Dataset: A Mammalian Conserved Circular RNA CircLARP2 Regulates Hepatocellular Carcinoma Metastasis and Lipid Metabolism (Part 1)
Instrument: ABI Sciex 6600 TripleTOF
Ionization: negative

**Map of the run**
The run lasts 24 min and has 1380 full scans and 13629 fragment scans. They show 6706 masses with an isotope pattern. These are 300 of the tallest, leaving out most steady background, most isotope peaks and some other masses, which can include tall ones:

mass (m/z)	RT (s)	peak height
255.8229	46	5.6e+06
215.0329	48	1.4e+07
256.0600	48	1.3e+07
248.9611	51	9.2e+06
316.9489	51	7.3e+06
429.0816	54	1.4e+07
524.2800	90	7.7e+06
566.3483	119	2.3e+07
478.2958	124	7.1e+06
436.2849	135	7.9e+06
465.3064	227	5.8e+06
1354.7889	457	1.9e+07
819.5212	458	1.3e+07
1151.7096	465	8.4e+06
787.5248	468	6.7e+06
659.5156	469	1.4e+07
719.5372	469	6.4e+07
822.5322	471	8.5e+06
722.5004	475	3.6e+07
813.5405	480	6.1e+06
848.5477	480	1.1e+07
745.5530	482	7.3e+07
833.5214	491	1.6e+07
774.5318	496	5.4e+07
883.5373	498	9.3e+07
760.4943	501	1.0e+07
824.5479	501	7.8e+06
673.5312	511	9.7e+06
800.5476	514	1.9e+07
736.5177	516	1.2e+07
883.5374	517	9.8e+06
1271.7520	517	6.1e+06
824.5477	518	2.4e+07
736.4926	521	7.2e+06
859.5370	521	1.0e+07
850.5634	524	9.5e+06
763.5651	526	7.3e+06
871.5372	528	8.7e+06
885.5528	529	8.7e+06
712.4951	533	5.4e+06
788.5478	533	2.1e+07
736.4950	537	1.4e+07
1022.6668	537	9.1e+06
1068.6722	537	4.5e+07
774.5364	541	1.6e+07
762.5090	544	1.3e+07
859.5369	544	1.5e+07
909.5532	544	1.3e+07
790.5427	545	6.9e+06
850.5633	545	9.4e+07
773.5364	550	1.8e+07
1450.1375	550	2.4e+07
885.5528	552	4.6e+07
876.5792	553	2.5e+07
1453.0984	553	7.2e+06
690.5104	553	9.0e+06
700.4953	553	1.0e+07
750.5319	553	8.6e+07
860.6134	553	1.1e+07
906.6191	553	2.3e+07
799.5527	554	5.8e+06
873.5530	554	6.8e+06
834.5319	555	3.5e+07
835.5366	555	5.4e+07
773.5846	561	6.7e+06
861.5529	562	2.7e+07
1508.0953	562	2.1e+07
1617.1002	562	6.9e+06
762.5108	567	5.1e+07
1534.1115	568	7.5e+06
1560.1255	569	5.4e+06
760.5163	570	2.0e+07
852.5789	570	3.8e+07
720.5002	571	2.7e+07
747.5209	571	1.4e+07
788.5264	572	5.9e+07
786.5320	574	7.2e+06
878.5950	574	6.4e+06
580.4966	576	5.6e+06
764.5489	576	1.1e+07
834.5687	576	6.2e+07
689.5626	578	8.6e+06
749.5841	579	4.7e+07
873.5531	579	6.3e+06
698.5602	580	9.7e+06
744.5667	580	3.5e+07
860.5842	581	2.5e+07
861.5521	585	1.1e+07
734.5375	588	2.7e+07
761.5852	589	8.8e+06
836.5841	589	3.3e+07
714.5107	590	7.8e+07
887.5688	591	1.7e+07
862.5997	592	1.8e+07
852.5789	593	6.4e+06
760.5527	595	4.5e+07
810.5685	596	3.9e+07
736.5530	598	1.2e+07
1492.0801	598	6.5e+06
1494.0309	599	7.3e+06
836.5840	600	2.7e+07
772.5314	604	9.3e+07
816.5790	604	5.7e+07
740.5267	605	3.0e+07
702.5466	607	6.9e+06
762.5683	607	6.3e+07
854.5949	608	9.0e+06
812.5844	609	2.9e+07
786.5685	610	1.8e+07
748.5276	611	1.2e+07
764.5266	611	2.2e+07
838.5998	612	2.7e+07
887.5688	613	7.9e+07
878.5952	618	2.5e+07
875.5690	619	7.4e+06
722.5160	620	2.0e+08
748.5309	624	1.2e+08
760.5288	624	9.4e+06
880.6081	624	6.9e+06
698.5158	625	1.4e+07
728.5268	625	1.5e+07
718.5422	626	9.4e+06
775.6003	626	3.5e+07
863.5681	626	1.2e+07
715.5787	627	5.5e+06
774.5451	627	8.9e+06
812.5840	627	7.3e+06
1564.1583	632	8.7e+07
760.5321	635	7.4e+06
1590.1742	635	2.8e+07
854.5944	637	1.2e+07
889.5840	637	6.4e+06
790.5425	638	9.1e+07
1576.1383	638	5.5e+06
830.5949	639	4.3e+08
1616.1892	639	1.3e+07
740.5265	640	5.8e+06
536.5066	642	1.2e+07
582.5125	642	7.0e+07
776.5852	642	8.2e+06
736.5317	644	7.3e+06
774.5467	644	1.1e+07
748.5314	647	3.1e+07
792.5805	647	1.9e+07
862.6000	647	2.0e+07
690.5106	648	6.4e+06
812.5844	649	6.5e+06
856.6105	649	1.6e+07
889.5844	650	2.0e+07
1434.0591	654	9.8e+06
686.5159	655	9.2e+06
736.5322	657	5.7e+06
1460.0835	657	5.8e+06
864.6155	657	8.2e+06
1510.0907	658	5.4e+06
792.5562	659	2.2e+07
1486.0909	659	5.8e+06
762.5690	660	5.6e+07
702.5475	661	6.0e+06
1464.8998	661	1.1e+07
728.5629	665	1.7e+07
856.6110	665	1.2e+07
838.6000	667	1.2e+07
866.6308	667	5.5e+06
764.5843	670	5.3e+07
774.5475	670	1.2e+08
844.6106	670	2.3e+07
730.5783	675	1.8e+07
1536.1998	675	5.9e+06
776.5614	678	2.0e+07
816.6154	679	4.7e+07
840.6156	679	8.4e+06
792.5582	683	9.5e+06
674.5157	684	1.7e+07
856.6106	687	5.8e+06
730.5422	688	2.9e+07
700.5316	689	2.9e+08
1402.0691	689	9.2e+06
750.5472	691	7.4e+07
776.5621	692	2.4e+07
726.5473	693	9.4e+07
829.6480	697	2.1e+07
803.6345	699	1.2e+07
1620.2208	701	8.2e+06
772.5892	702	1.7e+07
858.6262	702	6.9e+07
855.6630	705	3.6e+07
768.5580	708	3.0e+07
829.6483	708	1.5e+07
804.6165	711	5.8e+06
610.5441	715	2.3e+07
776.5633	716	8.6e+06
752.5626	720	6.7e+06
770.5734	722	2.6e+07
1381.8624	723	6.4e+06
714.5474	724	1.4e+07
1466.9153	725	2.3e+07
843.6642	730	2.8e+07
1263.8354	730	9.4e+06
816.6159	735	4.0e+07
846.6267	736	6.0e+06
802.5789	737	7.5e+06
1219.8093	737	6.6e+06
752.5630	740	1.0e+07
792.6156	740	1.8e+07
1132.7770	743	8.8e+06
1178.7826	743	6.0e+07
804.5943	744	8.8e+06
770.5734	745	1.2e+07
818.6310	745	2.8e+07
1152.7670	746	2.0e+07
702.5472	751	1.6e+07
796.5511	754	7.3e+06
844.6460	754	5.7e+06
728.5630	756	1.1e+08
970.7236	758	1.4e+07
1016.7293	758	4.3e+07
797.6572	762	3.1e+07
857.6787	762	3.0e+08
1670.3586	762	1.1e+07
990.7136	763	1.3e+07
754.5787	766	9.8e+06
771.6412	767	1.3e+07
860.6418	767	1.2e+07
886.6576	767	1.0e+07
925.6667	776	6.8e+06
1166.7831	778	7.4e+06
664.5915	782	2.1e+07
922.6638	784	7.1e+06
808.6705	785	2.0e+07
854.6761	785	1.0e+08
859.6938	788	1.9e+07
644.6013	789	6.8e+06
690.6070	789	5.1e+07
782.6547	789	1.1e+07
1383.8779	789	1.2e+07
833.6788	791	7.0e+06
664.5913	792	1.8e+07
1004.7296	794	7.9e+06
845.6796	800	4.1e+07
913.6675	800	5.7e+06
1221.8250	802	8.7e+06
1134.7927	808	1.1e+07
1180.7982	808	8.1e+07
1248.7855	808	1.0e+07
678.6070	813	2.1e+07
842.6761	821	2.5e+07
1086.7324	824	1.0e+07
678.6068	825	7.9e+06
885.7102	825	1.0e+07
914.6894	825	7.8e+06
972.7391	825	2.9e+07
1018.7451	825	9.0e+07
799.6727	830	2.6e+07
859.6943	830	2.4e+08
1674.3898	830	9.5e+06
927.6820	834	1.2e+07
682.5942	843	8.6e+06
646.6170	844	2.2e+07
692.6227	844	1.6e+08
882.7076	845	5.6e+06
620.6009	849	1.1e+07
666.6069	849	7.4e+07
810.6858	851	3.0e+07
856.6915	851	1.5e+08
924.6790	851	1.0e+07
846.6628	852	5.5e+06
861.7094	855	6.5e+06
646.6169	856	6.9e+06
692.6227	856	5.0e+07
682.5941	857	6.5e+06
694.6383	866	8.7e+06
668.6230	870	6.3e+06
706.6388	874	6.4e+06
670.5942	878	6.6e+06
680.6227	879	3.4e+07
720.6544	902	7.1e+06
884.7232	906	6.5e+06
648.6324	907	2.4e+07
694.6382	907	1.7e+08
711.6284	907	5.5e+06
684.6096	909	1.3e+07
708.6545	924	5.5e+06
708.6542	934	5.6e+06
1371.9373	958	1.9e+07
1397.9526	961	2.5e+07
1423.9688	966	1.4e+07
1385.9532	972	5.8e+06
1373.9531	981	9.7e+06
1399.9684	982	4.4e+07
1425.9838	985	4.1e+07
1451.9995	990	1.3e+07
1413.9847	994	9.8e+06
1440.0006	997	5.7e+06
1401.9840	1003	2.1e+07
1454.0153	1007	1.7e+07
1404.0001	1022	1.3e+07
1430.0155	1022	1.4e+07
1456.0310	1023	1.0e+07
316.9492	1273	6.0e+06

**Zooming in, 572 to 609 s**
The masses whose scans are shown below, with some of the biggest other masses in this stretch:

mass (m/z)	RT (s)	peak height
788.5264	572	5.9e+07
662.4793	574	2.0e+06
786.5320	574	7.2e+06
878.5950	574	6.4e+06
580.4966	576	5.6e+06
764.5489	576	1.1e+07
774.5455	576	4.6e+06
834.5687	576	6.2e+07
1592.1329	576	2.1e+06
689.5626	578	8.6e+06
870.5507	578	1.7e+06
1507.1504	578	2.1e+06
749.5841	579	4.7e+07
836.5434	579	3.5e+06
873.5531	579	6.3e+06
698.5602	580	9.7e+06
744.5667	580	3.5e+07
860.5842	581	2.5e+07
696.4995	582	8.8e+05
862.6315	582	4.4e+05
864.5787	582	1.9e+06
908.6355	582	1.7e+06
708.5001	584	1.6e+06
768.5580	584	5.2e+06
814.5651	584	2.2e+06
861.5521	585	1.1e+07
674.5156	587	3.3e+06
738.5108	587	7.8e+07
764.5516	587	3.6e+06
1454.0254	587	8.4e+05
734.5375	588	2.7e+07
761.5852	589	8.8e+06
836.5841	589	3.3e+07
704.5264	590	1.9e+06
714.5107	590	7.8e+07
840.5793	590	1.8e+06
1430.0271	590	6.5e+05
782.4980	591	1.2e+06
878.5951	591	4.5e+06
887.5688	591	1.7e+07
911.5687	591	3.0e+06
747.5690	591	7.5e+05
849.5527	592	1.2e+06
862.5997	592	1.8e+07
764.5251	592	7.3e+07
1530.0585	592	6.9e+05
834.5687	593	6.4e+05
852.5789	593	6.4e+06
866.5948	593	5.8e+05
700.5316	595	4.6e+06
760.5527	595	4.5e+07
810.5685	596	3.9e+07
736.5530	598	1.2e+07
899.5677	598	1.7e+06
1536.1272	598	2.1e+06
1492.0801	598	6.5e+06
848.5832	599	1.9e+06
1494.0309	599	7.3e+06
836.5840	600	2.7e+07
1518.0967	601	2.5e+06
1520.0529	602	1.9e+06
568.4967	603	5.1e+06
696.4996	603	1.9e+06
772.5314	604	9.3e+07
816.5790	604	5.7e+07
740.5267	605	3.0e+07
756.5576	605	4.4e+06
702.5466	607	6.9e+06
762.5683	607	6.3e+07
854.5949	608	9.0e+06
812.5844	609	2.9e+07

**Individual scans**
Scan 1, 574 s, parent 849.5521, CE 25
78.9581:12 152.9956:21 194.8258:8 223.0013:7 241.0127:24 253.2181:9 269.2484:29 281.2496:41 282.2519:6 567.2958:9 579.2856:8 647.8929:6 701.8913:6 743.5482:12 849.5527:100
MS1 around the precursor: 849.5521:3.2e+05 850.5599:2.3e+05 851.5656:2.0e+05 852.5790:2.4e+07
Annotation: The fragments point to phosphatidylinositol: PI 17:0_18:1, C44H83O13P, [M-H]-.
Fragment ions: 849.5527: C44H82O13P- precursor; 567.2958: C26H48O11P-; 281.2496: C18H33O2-; 253.2181: C16H29O2-; 241.0127: C6H10O8P-; 223.0013: C6H8O7P-; 152.9956: C3H6O5P-

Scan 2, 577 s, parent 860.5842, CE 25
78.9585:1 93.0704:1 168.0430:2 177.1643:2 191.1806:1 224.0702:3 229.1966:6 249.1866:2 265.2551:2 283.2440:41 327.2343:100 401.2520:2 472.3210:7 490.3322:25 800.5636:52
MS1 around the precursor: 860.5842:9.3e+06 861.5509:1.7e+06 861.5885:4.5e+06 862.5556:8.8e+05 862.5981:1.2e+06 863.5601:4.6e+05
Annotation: Tentatively the lipid PC O-40:8 (C48H82NO7P, [M+HCOO]-).
Fragment ions: 800.5636: C47H79NO7P- (C2H4O2 lost); 490.3322: C25H49NO6P-; 472.3210: C25H47NO5P-; 327.2343: C22H31O2-; 283.2440: C21H31-; 229.1966: C17H25-

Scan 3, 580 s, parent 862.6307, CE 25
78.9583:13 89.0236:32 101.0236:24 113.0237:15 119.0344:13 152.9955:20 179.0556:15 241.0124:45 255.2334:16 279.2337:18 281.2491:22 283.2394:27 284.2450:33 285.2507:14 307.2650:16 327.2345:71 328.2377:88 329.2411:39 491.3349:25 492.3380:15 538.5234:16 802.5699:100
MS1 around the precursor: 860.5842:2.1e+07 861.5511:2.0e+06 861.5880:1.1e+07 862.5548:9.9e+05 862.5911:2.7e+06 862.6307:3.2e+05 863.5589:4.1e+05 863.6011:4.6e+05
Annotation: Best ion formula, uncertain: C46H88NO13-. Another ion of the same compound would help confirm this. The spectrum may be mixed.

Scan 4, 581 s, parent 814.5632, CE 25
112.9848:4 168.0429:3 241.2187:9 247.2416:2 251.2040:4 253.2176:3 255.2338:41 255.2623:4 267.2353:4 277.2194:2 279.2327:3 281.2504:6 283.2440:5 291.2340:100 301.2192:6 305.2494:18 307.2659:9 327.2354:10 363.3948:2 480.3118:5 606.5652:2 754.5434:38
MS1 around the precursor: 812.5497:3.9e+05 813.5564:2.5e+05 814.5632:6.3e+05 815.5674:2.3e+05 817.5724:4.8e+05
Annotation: Lipid: PC 16:0_19:3 (C43H80NO8P, [M+HCOO]-).
Fragment ions: 754.5434: C42H77NO8P- (C2H4O2 lost); 480.3118: C23H47NO7P-; 307.2659: C20H35O2-; 305.2494: C20H33O2-; 301.2192: C20H29O2-; 291.2340: C19H31O2-; 283.2440: C21H31-; 281.2504: C18H33O2-; 255.2338: C16H31O2-; 241.2187: C15H29O2-

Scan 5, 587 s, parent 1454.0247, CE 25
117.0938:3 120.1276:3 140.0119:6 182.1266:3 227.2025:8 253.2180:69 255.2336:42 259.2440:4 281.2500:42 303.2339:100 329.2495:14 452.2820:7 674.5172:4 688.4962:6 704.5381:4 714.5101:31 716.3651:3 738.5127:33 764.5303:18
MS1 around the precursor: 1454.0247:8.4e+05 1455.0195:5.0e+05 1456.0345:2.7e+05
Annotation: Best ion formula, uncertain: C80H147N2O16P2-.
Fragment ions: 452.2820: C28H38NO4-; 303.2339: C20H31O2-; 281.2500: C18H33O2-; 259.2440: C19H31-; 255.2336: C16H31O2-; 253.2180: C16H29O2-; 227.2025: C14H27O2-; 140.0119: C2H7NO4P-

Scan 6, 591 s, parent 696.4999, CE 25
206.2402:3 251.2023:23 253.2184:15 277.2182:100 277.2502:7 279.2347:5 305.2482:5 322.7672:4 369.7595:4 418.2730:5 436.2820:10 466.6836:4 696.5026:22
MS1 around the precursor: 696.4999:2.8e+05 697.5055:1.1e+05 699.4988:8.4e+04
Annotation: C39H71NO7P-; most likely C39H72NO7P as [M-H]-. No structure assigned. Class: Glycerophospholipids.
Fragment ions: 696.5026: C39H71NO7P- precursor; 418.2730: C21H41NO5P-; 279.2347: C18H31O2-; 277.2182: C18H29O2-; 253.2184: C16H29O2-; 251.2023: C16H27O2-

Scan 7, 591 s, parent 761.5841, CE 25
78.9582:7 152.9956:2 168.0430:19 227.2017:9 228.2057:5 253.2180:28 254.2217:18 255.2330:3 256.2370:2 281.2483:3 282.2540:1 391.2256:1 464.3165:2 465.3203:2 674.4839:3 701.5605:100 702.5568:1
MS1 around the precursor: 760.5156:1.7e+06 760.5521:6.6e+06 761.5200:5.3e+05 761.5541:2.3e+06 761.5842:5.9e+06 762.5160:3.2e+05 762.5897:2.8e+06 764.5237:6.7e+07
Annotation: Fragments are those of a sphingomyelin. Mass fits SM 35:1;O2, C40H81N2O6P, as [M+HCOO]-.
Fragment ions: 701.5605: C39H78N2O6P- (C2H4O2 lost); 253.2180: C16H29O2-; 227.2017: C14H27O2-; 168.0430: C4H11NO4P-

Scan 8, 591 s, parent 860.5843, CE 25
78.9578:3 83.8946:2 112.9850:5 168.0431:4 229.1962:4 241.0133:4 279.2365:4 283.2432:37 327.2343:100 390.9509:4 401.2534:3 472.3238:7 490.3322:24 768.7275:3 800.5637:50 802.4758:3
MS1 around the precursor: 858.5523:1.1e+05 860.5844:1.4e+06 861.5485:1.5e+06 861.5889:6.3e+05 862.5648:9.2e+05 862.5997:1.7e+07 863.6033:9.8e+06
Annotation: Tentatively the lipid PC O-40:8 (C48H82NO7P, [M+HCOO]-).
Fragment ions: 800.5637: C47H79NO7P- (C2H4O2 lost); 490.3322: C25H49NO6P-; 472.3238: C32H42NO2-; 327.2343: C22H31O2-; 283.2432: C21H31-; 229.1962: C17H25-

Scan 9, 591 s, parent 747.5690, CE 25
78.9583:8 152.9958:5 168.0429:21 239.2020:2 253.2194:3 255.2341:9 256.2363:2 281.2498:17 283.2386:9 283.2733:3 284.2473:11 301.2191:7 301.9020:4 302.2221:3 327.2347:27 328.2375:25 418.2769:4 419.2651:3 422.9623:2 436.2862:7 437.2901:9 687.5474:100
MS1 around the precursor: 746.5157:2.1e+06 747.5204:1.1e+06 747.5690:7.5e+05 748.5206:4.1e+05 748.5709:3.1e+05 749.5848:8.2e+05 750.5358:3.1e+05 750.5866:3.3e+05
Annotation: Best ion formula, uncertain: C40H80N2O8P-. Class: Organic phosphoric acids and derivatives. The spectrum may be mixed.
Fragment ions: 687.5474: C38H76N2O6P- (C2H4O2 lost); 327.2347: C22H31O2-; 301.2191: C20H29O2-; 281.2498: C18H33O2-; 255.2341: C16H31O2-; 168.0429: C4H11NO4P-; 152.9958: C3H6O5P-

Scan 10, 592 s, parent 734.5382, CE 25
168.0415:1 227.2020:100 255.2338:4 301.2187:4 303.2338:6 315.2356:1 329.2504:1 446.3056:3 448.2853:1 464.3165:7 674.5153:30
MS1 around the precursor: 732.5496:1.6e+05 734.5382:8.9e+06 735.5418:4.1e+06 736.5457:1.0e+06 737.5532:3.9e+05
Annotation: Tentatively the lipid PC O-30:1 (C38H76NO7P, [M+HCOO]-).
Fragment ions: 674.5153: C37H73NO7P- (C2H4O2 lost); 464.3165: C23H47NO6P-; 303.2338: C20H31O2-; 227.2020: C14H27O2-

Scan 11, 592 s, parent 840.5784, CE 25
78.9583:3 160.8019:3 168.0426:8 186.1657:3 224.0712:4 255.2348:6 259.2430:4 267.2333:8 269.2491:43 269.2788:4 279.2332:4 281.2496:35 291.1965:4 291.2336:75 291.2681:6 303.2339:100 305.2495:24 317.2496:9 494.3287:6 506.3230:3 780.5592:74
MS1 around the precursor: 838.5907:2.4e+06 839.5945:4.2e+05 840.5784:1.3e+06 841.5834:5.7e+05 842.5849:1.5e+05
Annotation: Fragments are those of a phosphatidylcholine. Mass fits PC 37:4, C45H82NO8P, as [M+HCOO]-. Sum composition; the individual chains are not resolved.
Fragment ions: 780.5592: C44H79NO8P- (C2H4O2 lost); 317.2496: C21H33O2-; 305.2495: C20H33O2-; 303.2339: C20H31O2-; 291.2336: C19H31O2-; 291.1965: C18H27O3-; 281.2496: C18H33O2-; 269.2491: C17H33O2-; 267.2333: C17H31O2-

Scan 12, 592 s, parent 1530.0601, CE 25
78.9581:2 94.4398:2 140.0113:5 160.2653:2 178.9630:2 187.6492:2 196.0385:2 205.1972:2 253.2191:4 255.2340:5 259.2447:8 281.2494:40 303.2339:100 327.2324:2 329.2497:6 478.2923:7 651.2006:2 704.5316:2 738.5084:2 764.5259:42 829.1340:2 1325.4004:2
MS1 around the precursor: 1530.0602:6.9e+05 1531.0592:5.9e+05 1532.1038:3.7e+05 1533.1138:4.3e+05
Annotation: The ion is C86H151N2O16P2-. Another ion of the same compound would help confirm this.
Fragment ions: 303.2339: C20H31O2-; 281.2494: C18H33O2-; 259.2447: C19H31-; 255.2340: C16H31O2-; 253.2191: C16H29O2-; 140.0113: C2H7NO4P-

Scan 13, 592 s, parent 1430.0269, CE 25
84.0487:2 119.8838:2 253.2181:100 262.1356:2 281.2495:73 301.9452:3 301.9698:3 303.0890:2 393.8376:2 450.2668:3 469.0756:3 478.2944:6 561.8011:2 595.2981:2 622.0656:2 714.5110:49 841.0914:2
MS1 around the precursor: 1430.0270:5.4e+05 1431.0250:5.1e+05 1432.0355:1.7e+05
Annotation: The ion is C78H147N2O16P2-. Class: Glycerophospholipids. Another ion of the same compound would help confirm this.
Fragment ions: 478.2944: C23H45NO7P-; 281.2495: C18H33O2-; 253.2181: C16H29O2-

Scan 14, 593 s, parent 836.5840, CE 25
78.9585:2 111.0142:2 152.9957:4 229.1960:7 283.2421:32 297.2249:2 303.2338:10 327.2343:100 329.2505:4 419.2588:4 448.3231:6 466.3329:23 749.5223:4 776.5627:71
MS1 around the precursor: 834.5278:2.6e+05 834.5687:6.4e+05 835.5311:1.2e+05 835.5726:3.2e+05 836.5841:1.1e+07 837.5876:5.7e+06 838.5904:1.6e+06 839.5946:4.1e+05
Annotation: Tentatively the lipid PC O-38:6 (C46H82NO7P, [M+HCOO]-).
Fragment ions: 776.5627: C45H79NO7P- (C2H4O2 lost); 448.3231: C30H42NO2-; 327.2343: C22H31O2-; 303.2338: C20H31O2-; 229.1960: C17H25-

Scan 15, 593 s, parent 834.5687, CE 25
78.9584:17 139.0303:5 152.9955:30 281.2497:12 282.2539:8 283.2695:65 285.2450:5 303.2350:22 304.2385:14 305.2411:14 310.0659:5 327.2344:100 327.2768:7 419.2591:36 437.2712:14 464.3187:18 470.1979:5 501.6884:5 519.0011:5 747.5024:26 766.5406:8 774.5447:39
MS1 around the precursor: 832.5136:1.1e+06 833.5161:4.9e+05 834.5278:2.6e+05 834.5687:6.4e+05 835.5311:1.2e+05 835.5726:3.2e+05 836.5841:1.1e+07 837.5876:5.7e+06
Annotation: The ion is C47H81NO9P-.
Fragment ions: 774.5447: C45H77NO7P- (C2H4O2 lost); 766.5406: C43H77NO8P- (C4H4O lost); 747.5024: C46H70NO5P-•; 470.1979: C22H33NO8P-; 464.3187: C30H42NO3-; 437.2712: C28H37O4-; 419.2591: C21H40O6P-; 327.2344: C22H31O2-; 310.0659: C17H13NO3P-; 285.2450: C17H33O3-; 281.2497: C18H33O2-; 152.9955: C3H6O5P-; 78.9584: O3P-

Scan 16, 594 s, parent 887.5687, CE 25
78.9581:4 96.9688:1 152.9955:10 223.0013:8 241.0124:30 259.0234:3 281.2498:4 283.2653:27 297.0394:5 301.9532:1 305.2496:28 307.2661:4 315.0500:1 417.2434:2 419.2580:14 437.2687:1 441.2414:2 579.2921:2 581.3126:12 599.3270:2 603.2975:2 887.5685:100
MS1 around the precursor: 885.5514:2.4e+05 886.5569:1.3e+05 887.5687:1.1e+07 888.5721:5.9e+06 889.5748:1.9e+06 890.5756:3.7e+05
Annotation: [M-H]- of PI 18:0_20:3, C47H85O13P (rule-based lipid annotation). Double-bond positions are not determined.
Fragment ions: 887.5685: C47H84O13P- precursor; 603.2975: C29H48O11P-; 581.3126: C27H50O11P-; 441.2414: C23H38O6P-; 419.2580: C21H40O6P-; 417.2434: C21H38O6P-; 307.2661: C20H35O2-; 305.2496: C20H33O2-; 297.0394: C9H14O9P-; 283.2653: C18H35O2-; 281.2498: C18H33O2-; 259.0234: C6H12O9P-; 241.0124: C6H10O8P-; 223.0013: C6H8O7P-; 152.9955: C3H6O5P-

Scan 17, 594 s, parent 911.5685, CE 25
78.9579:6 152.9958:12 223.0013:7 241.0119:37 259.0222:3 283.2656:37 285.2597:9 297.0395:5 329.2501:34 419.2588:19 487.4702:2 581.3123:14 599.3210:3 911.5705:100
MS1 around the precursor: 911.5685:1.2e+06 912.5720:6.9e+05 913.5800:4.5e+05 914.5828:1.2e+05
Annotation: Fragments are those of a phosphatidylinositol. Mass fits PI 18:0_22:5, C49H85O13P, as [M-H]-.
Fragment ions: 911.5705: C49H84O13P- precursor; 599.3210: C27H52O12P-; 581.3123: C27H50O11P-; 419.2588: C21H40O6P-; 329.2501: C22H33O2-; 297.0395: C9H14O9P-; 285.2597: C21H33-; 283.2656: C18H35O2-; 241.0119: C6H10O8P-; 223.0013: C6H8O7P-; 152.9958: C3H6O5P-

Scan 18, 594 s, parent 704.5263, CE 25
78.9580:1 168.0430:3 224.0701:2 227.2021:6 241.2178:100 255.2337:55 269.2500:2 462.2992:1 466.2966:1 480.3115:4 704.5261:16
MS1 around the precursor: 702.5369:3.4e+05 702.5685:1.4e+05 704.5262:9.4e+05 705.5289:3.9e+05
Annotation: The ion is C38H75NO8P-.
Fragment ions: 704.5261: C38H75NO8P- precursor; 255.2337: C16H31O2-; 241.2178: C15H29O2-; 227.2021: C14H27O2-

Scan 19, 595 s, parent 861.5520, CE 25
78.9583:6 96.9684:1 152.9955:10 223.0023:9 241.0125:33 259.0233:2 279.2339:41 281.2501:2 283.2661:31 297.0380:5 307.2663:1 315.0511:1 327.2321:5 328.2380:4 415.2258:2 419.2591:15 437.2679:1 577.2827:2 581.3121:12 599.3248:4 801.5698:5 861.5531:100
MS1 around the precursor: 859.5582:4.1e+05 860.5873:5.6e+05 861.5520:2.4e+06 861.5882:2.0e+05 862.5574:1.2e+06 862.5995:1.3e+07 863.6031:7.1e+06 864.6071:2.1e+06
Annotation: PI 18:0_18:2, C45H83O13P, [M-H]-; phosphatidylinositol by its class-specific fragments.
Fragment ions: 861.5531: C45H82O13P- precursor; 581.3121: C27H50O11P-; 419.2591: C21H40O6P-; 415.2258: C21H36O6P-; 327.2321: C15H36O5P-; 283.2661: C18H35O2-; 279.2339: C18H31O2-; 259.0233: C6H12O9P-; 241.0125: C6H10O8P-; 223.0023: C6H8O7P-; 152.9955: C3H6O5P-

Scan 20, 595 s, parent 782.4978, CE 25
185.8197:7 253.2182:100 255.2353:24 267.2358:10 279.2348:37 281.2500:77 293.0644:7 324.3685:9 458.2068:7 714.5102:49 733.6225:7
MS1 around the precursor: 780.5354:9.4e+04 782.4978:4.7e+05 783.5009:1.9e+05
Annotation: Tentatively the lipid PE 34:2 (C39H74NO8P, [M-H+HCOONa]-). Another ion of the same compound would help confirm this.
Fragment ions: 714.5102: C39H73NO8P- (CHNaO2 lost); 281.2500: C18H33O2-; 279.2348: C18H31O2-; 253.2182: C16H29O2-

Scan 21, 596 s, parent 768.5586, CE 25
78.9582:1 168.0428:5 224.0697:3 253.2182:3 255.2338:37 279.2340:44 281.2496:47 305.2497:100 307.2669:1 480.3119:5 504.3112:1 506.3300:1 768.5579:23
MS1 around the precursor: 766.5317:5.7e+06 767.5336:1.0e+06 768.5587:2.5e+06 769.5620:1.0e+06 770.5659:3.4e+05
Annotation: This mass peaks at the same time as that of scan 4, and the two masses fit one molecule, C43H80NO8P, as [M+HCOO]- there and [M-H]- here. [M-H]- of PE 38:3, C43H80NO8P.
Fragment ions: 768.5579: C43H79NO8P- precursor; 480.3119: C23H47NO7P-; 305.2497: C20H33O2-; 281.2496: C18H33O2-; 279.2340: C18H31O2-; 255.2338: C16H31O2-; 168.0428: C4H11NO4P-

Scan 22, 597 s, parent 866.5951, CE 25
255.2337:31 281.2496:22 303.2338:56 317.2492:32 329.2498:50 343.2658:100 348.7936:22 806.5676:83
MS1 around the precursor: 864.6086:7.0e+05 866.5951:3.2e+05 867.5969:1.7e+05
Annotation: Best ion formula, uncertain: C48H85NO10P-.
Fragment ions: 343.2658: C23H35O2-; 329.2498: C22H33O2-; 317.2492: C21H33O2-; 303.2338: C20H31O2-; 281.2496: C18H33O2-; 255.2337: C16H31O2-

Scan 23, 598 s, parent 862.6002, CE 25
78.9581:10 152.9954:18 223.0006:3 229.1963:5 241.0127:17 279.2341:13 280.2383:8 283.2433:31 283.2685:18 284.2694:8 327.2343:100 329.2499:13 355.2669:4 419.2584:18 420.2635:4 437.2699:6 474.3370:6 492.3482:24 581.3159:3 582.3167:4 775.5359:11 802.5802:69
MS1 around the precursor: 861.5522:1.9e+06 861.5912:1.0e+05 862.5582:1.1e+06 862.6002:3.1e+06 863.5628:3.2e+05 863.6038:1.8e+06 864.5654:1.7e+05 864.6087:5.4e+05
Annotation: C49H85NO9P-; most likely C48H84NO7P as [M+HCOO]-. No structure assigned.
Fragment ions: 802.5802: C47H81NO7P- (C2H4O2 lost); 775.5359: C48H74NO5P-•; 492.3482: C25H51NO6P-; 474.3370: C25H49NO5P-; 419.2584: C21H40O6P-; 329.2499: C22H33O2-; 327.2343: C22H31O2-; 283.2433: C21H31-; 279.2341: C18H31O2-; 241.0127: C6H10O8P-; 229.1963: C17H25-; 152.9954: C3H6O5P-

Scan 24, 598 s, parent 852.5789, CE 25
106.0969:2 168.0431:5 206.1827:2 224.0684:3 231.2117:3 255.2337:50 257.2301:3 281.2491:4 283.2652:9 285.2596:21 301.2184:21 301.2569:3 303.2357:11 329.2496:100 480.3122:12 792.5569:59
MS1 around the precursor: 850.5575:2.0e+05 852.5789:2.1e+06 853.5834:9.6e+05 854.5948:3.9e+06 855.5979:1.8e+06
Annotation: Fragments are those of a phosphatidylcholine. Mass fits PC 16:0_22:5, C46H82NO8P, as [M+HCOO]-. Chain lengths come from the fragments; sn-positions and double-bond positions are open.
Fragment ions: 792.5569: C45H79NO8P- (C2H4O2 lost); 480.3122: C23H47NO7P-; 329.2496: C22H33O2-; 301.2184: C20H29O2-; 285.2596: C21H33-; 283.2652: C18H35O2-; 281.2491: C18H33O2-; 255.2337: C16H31O2-; 168.0431: C4H11NO4P-

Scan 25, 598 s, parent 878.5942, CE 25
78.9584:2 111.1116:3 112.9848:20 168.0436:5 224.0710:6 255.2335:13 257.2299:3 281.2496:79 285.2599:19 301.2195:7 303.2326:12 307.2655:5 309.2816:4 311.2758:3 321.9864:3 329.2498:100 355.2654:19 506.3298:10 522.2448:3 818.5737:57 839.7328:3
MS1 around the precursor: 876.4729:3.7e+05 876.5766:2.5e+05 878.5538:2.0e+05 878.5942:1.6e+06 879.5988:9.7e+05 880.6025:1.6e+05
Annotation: Lipid: PC 18:1_22:5 (C48H84NO8P, [M+HCOO]-).
Fragment ions: 818.5737: C47H81NO8P- (C2H4O2 lost); 355.2654: C24H35O2-; 329.2498: C22H33O2-; 309.2816: C20H37O2-; 307.2655: C20H35O2-; 285.2599: C21H33-; 281.2496: C18H33O2-; 255.2335: C16H31O2-; 224.0710: C7H15NO5P-; 168.0436: C4H11NO4P-

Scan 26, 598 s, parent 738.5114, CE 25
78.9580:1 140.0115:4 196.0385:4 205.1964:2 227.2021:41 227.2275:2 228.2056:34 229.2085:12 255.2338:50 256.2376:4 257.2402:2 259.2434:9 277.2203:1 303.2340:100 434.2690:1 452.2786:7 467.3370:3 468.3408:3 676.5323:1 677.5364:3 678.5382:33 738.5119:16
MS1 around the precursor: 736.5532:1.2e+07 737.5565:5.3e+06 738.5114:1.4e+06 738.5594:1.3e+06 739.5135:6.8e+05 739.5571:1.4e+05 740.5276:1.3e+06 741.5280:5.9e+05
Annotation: [M-H]- of PE 16:0_20:4, C41H74NO8P (rule-based lipid annotation).
Fragment ions: 738.5119: C41H73NO8P- precursor; 452.2786: C21H43NO7P-; 303.2340: C20H31O2-; 259.2434: C19H31-; 255.2338: C16H31O2-; 227.2021: C14H27O2-; 140.0115: C2H7NO4P-

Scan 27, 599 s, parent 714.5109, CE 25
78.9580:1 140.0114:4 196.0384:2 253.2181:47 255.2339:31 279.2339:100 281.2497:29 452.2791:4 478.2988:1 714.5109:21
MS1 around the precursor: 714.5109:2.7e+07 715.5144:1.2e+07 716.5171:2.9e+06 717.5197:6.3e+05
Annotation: Elutes with scan 20, and the two masses fit one molecule, C39H74NO8P, as [M-H+HCOONa]- there and [M-H]- here. phosphatidylethanolamine; PE 34:2; C39H74NO8P; [M-H]-.
Fragment ions: 714.5109: C39H73NO8P- precursor; 452.2791: C21H43NO7P-; 281.2497: C18H33O2-; 279.2339: C18H31O2-; 255.2339: C16H31O2-; 253.2181: C16H29O2-; 140.0114: C2H7NO4P-

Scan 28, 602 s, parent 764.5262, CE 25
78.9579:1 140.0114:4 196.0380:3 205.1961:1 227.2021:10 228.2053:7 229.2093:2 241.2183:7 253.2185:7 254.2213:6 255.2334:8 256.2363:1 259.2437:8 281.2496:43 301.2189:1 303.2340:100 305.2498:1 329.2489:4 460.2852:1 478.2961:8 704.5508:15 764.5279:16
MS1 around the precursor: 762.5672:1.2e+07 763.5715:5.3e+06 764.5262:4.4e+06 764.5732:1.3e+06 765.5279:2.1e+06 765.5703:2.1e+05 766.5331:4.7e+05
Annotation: The fragments point to phosphatidylethanolamine: PE 18:1_20:4, C43H76NO8P, [M-H]-.
Fragment ions: 764.5279: C43H75NO8P- precursor; 478.2961: C23H45NO7P-; 329.2489: C22H33O2-; 303.2340: C20H31O2-; 281.2496: C18H33O2-; 259.2437: C19H31-; 255.2334: C16H31O2-; 253.2185: C16H29O2-; 241.2183: C15H29O2-; 227.2021: C14H27O2-

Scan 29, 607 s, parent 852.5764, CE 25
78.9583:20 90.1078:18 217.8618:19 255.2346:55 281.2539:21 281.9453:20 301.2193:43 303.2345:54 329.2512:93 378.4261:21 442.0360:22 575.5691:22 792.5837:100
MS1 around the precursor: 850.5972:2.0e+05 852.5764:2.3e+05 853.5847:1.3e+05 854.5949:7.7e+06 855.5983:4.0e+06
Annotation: The ion is C47H83NO10P-. A better scan would help confirm this.

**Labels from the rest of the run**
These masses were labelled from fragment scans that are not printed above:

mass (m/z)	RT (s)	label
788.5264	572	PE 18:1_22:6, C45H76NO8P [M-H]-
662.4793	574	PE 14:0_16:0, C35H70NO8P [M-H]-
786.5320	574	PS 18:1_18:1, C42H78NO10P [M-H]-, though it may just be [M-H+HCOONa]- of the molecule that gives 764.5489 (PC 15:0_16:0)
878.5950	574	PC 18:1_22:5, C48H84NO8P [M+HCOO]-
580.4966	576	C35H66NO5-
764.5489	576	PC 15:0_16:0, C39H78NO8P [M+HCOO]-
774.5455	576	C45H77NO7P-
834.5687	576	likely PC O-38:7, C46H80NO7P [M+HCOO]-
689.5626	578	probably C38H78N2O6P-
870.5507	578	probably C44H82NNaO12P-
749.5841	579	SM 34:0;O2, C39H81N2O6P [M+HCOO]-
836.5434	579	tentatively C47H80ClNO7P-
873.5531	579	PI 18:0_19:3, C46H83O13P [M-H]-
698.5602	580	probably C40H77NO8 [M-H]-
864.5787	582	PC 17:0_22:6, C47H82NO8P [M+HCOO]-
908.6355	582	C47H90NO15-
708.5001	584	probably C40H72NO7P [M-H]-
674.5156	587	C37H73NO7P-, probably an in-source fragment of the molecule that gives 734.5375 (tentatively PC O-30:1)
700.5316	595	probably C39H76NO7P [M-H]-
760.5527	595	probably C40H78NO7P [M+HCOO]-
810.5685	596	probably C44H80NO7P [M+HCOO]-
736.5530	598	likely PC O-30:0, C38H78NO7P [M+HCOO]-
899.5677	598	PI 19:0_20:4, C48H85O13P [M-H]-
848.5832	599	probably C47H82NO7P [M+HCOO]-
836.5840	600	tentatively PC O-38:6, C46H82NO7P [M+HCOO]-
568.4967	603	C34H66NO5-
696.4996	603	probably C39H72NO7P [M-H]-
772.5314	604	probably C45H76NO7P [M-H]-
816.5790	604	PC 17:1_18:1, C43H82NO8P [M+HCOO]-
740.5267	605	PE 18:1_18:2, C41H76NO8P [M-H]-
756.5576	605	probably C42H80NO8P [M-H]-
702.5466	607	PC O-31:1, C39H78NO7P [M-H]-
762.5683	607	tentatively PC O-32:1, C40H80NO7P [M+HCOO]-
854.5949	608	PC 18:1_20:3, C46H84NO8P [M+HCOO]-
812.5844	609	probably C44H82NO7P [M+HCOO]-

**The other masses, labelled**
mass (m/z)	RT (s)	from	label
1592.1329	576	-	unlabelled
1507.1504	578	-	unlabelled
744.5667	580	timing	probably [M+HCOO]- of the molecule that gives 698.5602 (C40H77NO8)
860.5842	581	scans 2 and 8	tentatively PC O-40:8, C48H82NO7P [M+HCOO]-
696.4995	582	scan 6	probably C39H72NO7P [M-H]-
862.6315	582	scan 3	tentatively C46H88NO13- (the spectrum may be mixed)
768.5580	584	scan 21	PE 38:3, C43H80NO8P [M-H]-
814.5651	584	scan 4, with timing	probably [M+HCOO]- of the molecule that gives 768.5580 (PE 38:3)
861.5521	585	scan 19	PI 18:0_18:2, C45H83O13P [M-H]-
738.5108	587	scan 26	PE 16:0_20:4, C41H74NO8P [M-H]-
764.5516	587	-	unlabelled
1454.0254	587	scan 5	tentatively C80H147N2O16P2-
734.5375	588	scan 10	tentatively PC O-30:1, C38H76NO7P [M+HCOO]-
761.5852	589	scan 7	SM 35:1;O2, C40H81N2O6P [M+HCOO]-
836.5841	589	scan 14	tentatively PC O-38:6, C46H82NO7P [M+HCOO]-
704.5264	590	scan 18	C38H75NO8P-
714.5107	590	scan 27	PE 34:2, C39H74NO8P [M-H]-
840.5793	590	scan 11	PC 37:4, C45H82NO8P [M+HCOO]-
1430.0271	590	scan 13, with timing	probably [2M-H]- of the molecule that gives 714.5107 (PE 34:2)
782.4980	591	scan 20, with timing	probably [M-H+HCOONa]- of the molecule that gives 714.5107 (PE 34:2)
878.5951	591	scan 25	PC 18:1_22:5, C48H84NO8P [M+HCOO]-
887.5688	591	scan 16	PI 18:0_20:3, C47H85O13P [M-H]-
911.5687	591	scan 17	PI 18:0_22:5, C49H85O13P [M-H]-
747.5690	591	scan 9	tentatively C40H80N2O8P- (the spectrum may be mixed)
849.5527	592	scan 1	PI 17:0_18:1, C44H83O13P [M-H]-
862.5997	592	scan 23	probably C48H84NO7P [M+HCOO]-
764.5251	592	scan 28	PE 18:1_20:4, C43H76NO8P [M-H]-
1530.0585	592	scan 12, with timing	probably [2M-H]- of the molecule that gives 764.5251 (PE 18:1_20:4)
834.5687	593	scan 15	C47H81NO9P-
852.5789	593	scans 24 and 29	PC 16:0_22:5, C46H82NO8P [M+HCOO]-
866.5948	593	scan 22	tentatively C48H85NO10P-
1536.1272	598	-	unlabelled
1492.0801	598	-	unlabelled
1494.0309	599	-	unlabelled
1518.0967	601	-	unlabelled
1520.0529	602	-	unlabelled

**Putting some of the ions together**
- At 580 s, 2 masses probably come from one molecule, C40H77NO8: 698.5602 [M-H]- and 744.5667 [M+HCOO]-.
- At 584 s, 2 masses probably come from one molecule, PE 38:3 (C43H80NO8P): 768.5580 [M-H]- and 814.5651 [M+HCOO]-.
- At 588 s, 2 masses probably come from one molecule, tentatively PC O-30:1 (C38H76NO7P): 734.5375 [M+HCOO]- and 674.5156 fragment.
- At 590 s, 3 masses probably come from one molecule, PE 34:2 (C39H74NO8P): 714.5107 [M-H]-, 782.4980 [M-H+HCOONa]- and 1430.0271 [2M-H]-.
- At 592 s, 2 masses probably come from one molecule, PE 18:1_20:4 (C43H76NO8P): 764.5251 [M-H]- and 1530.0585 [2M-H]-.